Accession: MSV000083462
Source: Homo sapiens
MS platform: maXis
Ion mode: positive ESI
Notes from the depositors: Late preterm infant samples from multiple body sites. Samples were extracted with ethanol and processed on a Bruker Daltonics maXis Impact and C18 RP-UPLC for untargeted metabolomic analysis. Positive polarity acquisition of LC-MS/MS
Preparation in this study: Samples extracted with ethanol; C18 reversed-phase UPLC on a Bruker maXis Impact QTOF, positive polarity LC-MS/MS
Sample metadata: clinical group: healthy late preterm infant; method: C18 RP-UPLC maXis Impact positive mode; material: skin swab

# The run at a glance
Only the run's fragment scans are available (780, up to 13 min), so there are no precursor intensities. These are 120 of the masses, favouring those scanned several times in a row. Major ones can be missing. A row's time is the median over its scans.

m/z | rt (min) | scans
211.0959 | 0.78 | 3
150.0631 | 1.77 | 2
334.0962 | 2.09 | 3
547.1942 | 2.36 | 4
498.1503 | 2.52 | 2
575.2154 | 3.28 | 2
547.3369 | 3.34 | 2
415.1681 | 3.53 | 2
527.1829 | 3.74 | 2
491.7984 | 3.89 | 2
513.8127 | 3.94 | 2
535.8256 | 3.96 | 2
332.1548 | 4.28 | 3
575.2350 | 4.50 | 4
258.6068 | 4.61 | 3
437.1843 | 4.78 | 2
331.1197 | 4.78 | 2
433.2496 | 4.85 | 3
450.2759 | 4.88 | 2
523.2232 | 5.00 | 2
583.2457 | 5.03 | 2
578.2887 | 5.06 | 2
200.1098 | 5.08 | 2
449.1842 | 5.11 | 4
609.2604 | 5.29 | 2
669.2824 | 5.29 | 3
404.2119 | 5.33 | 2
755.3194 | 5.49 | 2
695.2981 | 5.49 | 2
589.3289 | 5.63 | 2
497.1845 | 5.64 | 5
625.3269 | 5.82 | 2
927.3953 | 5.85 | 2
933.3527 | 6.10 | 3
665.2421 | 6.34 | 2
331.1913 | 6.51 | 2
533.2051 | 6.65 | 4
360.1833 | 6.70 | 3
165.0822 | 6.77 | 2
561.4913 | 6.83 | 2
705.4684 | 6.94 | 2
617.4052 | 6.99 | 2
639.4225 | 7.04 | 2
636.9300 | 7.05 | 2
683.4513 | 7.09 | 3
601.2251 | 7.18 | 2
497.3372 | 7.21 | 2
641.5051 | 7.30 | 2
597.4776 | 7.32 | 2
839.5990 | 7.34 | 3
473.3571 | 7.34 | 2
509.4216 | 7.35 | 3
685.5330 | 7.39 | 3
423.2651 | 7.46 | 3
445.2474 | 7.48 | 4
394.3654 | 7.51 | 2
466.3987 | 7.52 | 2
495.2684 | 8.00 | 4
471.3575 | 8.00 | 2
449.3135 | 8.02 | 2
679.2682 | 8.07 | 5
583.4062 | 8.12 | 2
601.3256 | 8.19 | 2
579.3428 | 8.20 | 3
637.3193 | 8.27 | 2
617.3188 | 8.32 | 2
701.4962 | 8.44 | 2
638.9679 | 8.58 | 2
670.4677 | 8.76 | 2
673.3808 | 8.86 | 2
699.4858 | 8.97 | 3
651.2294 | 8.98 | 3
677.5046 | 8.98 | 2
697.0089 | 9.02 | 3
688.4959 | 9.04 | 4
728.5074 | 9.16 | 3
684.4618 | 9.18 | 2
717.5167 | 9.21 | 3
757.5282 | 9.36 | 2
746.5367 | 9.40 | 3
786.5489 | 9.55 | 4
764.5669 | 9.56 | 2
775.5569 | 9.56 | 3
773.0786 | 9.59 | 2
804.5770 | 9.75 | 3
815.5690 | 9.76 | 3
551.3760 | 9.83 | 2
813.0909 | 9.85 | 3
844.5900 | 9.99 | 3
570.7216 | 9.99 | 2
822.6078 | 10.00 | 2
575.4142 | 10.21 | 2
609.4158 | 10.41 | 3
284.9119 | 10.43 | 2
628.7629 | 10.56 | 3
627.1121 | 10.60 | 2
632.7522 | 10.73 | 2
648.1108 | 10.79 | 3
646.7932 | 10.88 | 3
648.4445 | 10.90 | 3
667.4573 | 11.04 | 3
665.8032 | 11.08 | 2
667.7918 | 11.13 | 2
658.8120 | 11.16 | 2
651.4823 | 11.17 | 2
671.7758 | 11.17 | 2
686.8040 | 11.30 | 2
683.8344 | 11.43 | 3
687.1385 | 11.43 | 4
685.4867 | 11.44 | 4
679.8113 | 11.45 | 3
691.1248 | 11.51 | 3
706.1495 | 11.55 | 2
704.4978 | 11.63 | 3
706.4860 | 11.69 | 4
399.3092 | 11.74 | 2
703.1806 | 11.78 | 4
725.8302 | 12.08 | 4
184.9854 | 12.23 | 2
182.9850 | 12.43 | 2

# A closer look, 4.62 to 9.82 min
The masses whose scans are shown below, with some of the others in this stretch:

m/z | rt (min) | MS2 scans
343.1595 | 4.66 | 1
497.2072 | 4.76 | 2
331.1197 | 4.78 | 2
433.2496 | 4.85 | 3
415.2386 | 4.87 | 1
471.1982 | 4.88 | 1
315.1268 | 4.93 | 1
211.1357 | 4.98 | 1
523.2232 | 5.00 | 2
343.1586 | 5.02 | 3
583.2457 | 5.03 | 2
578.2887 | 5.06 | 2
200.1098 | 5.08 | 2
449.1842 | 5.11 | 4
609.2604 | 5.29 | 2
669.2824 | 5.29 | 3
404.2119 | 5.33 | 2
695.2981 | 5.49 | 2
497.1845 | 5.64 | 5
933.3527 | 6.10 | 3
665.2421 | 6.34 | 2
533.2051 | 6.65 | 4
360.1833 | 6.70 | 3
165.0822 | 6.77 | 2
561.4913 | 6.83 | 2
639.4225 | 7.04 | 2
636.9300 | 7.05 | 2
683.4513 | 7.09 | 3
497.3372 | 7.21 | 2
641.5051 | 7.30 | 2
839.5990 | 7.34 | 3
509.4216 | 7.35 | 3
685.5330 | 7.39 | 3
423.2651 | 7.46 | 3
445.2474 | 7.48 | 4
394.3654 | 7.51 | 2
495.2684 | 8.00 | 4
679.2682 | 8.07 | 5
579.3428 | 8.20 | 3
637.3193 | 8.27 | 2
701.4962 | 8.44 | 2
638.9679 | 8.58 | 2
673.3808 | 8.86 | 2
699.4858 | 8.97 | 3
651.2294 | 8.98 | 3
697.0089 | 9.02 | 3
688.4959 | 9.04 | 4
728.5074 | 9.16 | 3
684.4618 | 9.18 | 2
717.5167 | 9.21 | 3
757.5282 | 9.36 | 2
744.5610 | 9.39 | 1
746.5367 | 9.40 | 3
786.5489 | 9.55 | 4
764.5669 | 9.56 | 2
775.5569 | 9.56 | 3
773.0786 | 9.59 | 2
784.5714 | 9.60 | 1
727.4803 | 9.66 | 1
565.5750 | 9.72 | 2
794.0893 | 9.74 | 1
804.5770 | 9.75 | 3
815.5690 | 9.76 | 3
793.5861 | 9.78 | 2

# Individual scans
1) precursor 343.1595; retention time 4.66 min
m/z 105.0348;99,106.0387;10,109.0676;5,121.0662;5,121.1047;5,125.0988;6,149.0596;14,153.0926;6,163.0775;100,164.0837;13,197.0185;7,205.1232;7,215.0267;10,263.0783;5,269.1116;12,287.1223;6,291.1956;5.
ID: Tentative formulas, best first: C18H23N4OS+, score 0.30.

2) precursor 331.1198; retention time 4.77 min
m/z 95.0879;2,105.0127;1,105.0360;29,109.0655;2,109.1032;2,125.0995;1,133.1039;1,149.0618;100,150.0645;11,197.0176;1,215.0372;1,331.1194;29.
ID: Tentative composition C18H19O6+. This scan alone may not settle the call. Estimated probability 0.75.
Annotated peaks: 331.1194 = C18H19O6+ (precursor) | 149.0618 = C9H9O2+

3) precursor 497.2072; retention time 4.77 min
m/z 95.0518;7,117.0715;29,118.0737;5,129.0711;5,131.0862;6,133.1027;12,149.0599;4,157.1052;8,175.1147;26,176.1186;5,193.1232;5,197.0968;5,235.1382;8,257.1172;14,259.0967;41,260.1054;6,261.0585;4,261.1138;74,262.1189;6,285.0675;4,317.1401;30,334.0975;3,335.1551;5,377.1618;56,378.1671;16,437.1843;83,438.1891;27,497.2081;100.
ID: Mass differences fit C2H4O2 to 437.1843, C6H12O6 to 317.1401.

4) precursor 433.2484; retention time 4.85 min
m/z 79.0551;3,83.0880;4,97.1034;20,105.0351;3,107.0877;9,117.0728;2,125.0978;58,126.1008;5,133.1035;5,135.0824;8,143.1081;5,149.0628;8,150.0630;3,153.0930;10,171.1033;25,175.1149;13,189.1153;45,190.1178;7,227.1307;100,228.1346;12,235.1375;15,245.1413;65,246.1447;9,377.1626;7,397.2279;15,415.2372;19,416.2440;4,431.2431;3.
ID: Tentative composition C21H37O9+.
Annotated peaks: 415.2372 = C21H35O8+ | 245.1413 = C12H21O5+ | 227.1307 = C12H19O4+ | 171.1033 = C9H15O3+ | 153.0930 = C9H13O2+ | 143.1081 = C8H15O2+ | 135.0824 = C9H11O+ | 125.0978 = C8H13O+

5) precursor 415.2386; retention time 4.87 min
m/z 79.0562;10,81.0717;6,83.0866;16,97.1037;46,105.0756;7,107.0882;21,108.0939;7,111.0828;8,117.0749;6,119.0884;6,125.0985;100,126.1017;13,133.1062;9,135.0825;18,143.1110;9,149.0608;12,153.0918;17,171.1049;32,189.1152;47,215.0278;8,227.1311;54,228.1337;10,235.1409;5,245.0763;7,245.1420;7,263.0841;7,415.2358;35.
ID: Low-mass fragments fit 83.0866 C6H11+, 81.0717 C6H9+, 79.0562 C6H7+.

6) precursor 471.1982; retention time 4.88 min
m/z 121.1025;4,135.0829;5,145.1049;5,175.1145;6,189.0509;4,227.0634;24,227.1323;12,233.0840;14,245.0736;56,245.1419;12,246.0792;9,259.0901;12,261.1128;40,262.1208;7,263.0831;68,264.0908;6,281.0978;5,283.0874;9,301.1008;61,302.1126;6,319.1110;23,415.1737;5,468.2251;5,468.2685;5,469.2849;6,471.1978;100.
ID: Tentative composition C24H32NaO8+. This scan alone may not settle the call. Much of the strong signal is not assigned to this ion.

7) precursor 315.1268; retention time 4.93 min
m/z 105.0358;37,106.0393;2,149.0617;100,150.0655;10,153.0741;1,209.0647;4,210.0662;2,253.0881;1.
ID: Ion C18H19O5+, likely [M+H]+ of C18H18O5; structure open. This scan alone may not settle the call. Estimated probability 0.85.
Annotated peaks: 149.0617 = C9H9O2+

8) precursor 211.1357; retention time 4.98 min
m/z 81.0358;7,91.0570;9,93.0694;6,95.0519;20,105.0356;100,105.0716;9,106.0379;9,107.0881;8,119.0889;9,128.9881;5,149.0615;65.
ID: Composition C12H19O3+; not identified further. This scan alone may not settle the call. Much of the strong signal is not assigned to this ion.

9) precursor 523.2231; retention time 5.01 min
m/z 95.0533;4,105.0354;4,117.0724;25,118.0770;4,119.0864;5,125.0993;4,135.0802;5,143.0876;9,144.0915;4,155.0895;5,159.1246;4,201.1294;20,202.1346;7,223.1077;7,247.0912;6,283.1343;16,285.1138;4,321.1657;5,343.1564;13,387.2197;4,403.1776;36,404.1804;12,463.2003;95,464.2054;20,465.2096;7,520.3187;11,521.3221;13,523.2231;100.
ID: Mass differences fit C2H4O2 to 463.2003, C6H12O6 to 343.1564.

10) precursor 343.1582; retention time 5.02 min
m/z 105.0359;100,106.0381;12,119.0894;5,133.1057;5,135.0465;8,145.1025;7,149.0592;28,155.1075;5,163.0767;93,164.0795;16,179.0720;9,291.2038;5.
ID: Composition C20H23O5+; not identified further. This scan alone may not settle the call. Much of the strong signal is not assigned to this ion.

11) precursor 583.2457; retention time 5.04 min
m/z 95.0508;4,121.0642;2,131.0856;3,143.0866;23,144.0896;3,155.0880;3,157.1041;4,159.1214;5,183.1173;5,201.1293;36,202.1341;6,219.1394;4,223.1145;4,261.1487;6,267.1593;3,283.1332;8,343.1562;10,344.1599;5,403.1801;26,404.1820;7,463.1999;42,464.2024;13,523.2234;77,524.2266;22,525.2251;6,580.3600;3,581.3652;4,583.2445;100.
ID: Mass differences fit C2H4O2 to 523.2234, C6H12O6 to 403.1801. Tentative formulas, best first: C26H39N4O9S+, score 0.33.

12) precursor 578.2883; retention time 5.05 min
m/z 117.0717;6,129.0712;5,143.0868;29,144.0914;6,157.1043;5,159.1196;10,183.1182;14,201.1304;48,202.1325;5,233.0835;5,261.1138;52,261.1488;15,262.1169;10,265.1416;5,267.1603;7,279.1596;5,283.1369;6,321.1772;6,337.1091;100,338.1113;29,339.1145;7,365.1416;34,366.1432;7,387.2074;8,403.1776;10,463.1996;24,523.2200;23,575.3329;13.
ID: Tentative composition C26H44NO13+. This scan alone may not settle the call.

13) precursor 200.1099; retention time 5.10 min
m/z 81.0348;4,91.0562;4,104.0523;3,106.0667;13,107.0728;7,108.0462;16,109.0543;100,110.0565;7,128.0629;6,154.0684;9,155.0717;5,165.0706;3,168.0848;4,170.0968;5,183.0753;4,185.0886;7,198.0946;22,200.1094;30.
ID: Ion C13H14NO+, likely [M+H]+ of C13H13NO; structure open. Estimated probability 1.00. Class: Benzene and substituted derivatives.
Annotated peaks: 200.1094 = C13H14NO+ (precursor) | 170.0968 = C12H12N+ | 108.0462 = C6H6NO+ | 106.0667 = C7H8N+ | 81.0348 = C5H5O+
Possible structures for C13H13NO [M+H]+ (probability): 4-(2-methylanilino)phenol, Cc1ccccc1Nc1ccc(O)cc1, p=21% | none of these, p=79%

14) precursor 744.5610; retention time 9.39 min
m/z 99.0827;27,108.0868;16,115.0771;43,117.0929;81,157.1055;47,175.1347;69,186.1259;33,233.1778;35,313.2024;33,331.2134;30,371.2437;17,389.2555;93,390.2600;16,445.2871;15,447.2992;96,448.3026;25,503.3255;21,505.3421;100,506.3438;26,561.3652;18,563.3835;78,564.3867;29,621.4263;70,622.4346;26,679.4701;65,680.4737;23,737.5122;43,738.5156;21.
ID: Tentative composition C41H79NO8P+. This scan alone may not settle the call.

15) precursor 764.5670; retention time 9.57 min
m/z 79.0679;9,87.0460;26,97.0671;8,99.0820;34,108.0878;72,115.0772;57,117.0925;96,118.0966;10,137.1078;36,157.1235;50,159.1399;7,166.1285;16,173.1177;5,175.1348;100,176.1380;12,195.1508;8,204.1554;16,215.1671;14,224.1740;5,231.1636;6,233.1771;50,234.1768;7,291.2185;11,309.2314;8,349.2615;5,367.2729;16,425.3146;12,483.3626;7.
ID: A weak lead: PC O-36:6, C44H78NO7P, [M+H]+. This scan alone may not settle the call. Estimated probability 0.55.
Annotated peaks: 483.3626 = C28H52O4P+ | 233.1771 = C12H25O4+ | 175.1348 = C9H19O3+ | 173.1177 = C9H17O3+ | 159.1399 = C9H19O2+ | 157.1235 = C9H17O2+ | 117.0925 = C6H13O2+ | 115.0772 = C6H11O2+ | 99.0820 = C6H11O+ | 87.0460 = C4H7O2+

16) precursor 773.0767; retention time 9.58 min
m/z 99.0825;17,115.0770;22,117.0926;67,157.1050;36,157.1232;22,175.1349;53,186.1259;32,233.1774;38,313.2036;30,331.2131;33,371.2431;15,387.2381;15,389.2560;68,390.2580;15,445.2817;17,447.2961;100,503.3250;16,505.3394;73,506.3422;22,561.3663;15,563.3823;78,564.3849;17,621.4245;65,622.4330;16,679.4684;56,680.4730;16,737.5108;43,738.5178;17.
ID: Low-mass fragments fit 99.0825 C6H11O+.

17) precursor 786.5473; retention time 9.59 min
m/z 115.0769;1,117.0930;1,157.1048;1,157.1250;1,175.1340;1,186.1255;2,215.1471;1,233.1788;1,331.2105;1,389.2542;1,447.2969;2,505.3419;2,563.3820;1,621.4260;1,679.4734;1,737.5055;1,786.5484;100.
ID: Appears at about the same time as scan 15, and together they fit one molecule, C44H78NO7P, as [M+H]+ there and [M+Na]+ here. The ion is then C44H78NNaO7P+.
Annotated peaks: 786.5484 = C44H78NNaO7P+ (precursor) | 186.1255 = C11H17NNa+ | 175.1340 = C9H19O3+ | 117.0930 = C6H13O2+ | 115.0769 = C6H11O2+

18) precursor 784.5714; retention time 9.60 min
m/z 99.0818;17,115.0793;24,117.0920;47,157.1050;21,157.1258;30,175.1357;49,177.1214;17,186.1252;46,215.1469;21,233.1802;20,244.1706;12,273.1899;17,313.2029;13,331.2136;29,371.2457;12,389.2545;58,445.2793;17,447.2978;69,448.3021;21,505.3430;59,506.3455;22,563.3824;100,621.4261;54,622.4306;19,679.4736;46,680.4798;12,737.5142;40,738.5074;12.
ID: Tentative composition C44H83NO6PS+. This scan alone may not settle the call. Estimated probability 0.51.
Annotated peaks: 389.2545 = C24H37O2S+ | 273.1899 = C15H29O2S+ | 215.1469 = C12H23OS+ | 157.1050 = C9H17S+ | 117.0920 = C6H13O2+ | 99.0818 = C6H11O+
Possible structures for C44H83NO6PS [M]+ (probability): arachidonoyl monothiophosphatidylcholine, CCCCCC=CCC=CCC=CCC=CCCCC(=O)SC(COCCCCCCCCCCCCCCCC)COP(=O)(O)OCC[N+](C)(C)C, p=27% | none of these, p=73%

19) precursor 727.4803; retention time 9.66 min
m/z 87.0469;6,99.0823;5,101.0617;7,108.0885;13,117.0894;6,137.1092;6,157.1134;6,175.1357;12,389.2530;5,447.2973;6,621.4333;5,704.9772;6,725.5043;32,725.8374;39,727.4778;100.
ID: Low-mass fragments fit 137.1092 C8H13N2+, 101.0617 C5H9O2+, 99.0823 C6H11O+.

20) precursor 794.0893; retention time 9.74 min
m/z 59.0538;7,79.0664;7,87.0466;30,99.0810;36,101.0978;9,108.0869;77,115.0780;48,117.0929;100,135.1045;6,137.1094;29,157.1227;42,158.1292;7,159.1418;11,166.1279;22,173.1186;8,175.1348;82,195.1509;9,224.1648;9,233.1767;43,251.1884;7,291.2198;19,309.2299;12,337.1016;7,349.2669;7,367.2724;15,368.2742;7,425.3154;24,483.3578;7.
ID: Low-mass fragments fit 137.1094 C8H13N2+, 117.0929 C6H13O2+, 101.0978 C6H13O+.

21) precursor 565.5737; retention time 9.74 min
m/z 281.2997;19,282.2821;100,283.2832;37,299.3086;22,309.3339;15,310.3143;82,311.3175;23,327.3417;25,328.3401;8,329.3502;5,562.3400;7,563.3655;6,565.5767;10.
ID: Tentatively N-[2-(hexadecanoylamino)ethyl]octadecanamide, CCCCCCCCCCCCCCCCCC(=O)NCCNC(=O)CCCCCCCCCCCCCCC or a related isomer (C36H72N2O2, [M+H]+). This scan alone may not settle the call. Estimated probability 0.61.
Annotated peaks: 329.3502 = C20H45N2O+ | 310.3143 = C20H40NO+ | 299.3086 = C18H39N2O+ | 282.2821 = C18H36NO+

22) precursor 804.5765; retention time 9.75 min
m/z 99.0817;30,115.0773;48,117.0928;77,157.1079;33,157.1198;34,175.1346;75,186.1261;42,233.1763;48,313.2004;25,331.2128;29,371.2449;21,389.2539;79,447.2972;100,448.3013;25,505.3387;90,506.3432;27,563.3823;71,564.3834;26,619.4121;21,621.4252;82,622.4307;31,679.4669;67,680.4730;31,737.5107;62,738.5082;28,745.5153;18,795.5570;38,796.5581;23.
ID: Low-mass fragments fit 117.0928 C6H13O2+, 115.0773 C6H11O2+.

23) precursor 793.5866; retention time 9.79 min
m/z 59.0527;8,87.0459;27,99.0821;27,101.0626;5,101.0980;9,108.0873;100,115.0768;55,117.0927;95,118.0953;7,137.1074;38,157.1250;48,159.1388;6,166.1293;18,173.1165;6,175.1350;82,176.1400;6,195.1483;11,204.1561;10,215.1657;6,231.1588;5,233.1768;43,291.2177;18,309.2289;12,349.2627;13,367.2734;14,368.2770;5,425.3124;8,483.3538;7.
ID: Low-mass fragments fit 101.0980 C6H13O+, 87.0459 C4H7O2+.

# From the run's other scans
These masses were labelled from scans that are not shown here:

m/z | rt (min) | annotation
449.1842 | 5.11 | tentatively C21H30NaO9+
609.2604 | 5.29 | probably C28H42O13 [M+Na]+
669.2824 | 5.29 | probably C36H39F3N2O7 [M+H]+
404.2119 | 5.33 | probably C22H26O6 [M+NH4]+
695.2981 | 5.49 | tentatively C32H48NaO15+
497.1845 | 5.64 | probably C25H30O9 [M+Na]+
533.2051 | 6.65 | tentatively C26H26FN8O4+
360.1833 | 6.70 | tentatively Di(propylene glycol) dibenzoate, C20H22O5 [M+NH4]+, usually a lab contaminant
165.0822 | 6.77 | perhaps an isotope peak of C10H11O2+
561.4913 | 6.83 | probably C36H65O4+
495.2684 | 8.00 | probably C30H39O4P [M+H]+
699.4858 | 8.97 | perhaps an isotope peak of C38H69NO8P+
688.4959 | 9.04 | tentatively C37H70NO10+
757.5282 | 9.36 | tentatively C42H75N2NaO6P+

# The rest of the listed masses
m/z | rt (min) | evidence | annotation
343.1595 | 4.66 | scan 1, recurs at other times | unlabelled (perhaps background, or a peak's tail)
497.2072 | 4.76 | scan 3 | unlabelled
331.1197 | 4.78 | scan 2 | tentatively C18H19O6+
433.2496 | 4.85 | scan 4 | tentatively C21H37O9+
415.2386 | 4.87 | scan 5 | unlabelled
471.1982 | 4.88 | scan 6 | tentatively C24H32NaO8+ (the spectrum may be mixed)
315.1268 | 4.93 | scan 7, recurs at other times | probably C18H18O5 [M+H]+ (perhaps background, or a peak's tail)
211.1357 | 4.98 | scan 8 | probably C12H19O3+ (the spectrum may be mixed)
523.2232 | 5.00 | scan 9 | unlabelled
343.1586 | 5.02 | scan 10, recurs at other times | probably C20H23O5+ (the spectrum may be mixed) (perhaps background, or a peak's tail)
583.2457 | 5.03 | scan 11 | unlabelled
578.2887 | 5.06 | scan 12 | tentatively C26H44NO13+
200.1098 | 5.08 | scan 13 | probably C13H13NO [M+H]+
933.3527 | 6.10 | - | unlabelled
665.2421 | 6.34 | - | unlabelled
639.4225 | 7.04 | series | likely an ethoxylated polymer, one of a series with steps of C2H4O
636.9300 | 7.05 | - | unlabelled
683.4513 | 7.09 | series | likely an ethoxylated polymer, one of a series with steps of C2H4O
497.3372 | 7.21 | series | likely an ethoxylated polymer, one of a series with steps of C2H4O
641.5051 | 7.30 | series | likely an ethoxylated polymer, one of a series with steps of C2H4O
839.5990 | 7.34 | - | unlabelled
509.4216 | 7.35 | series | likely an ethoxylated polymer, one of a series with steps of C2H4O
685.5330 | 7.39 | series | likely an ethoxylated polymer, one of a series with steps of C2H4O
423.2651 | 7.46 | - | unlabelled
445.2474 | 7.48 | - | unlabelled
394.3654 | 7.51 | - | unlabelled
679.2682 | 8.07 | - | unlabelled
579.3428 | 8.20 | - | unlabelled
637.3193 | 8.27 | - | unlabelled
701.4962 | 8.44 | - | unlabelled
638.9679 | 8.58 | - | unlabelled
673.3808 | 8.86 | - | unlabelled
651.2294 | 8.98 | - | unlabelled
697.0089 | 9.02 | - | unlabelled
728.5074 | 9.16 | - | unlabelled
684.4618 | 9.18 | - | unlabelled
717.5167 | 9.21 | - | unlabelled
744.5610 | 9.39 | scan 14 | tentatively C41H79NO8P+
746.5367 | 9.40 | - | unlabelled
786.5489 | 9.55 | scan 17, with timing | probably [M+Na]+ of the molecule that gives 764.5669 (tentatively PC O-36:6)
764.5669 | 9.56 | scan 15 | tentatively PC O-36:6, C44H78NO7P [M+H]+
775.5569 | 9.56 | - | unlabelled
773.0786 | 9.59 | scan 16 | unlabelled
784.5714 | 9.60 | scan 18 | tentatively C44H83NO6PS+
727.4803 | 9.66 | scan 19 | unlabelled
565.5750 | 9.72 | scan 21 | tentatively N-[2-(hexadecanoylamino)ethyl]octadecanamide or an isomer, C36H72N2O2 [M+H]+, usually a lab contaminant
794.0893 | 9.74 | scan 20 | unlabelled
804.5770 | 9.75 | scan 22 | unlabelled
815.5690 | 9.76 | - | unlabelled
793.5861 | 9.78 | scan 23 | unlabelled

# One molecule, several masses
- At 9.56 min, 2 masses probably come from one molecule, tentatively PC O-36:6 (C44H78NO7P): 764.5669 [M+H]+ and 786.5489 [M+Na]+.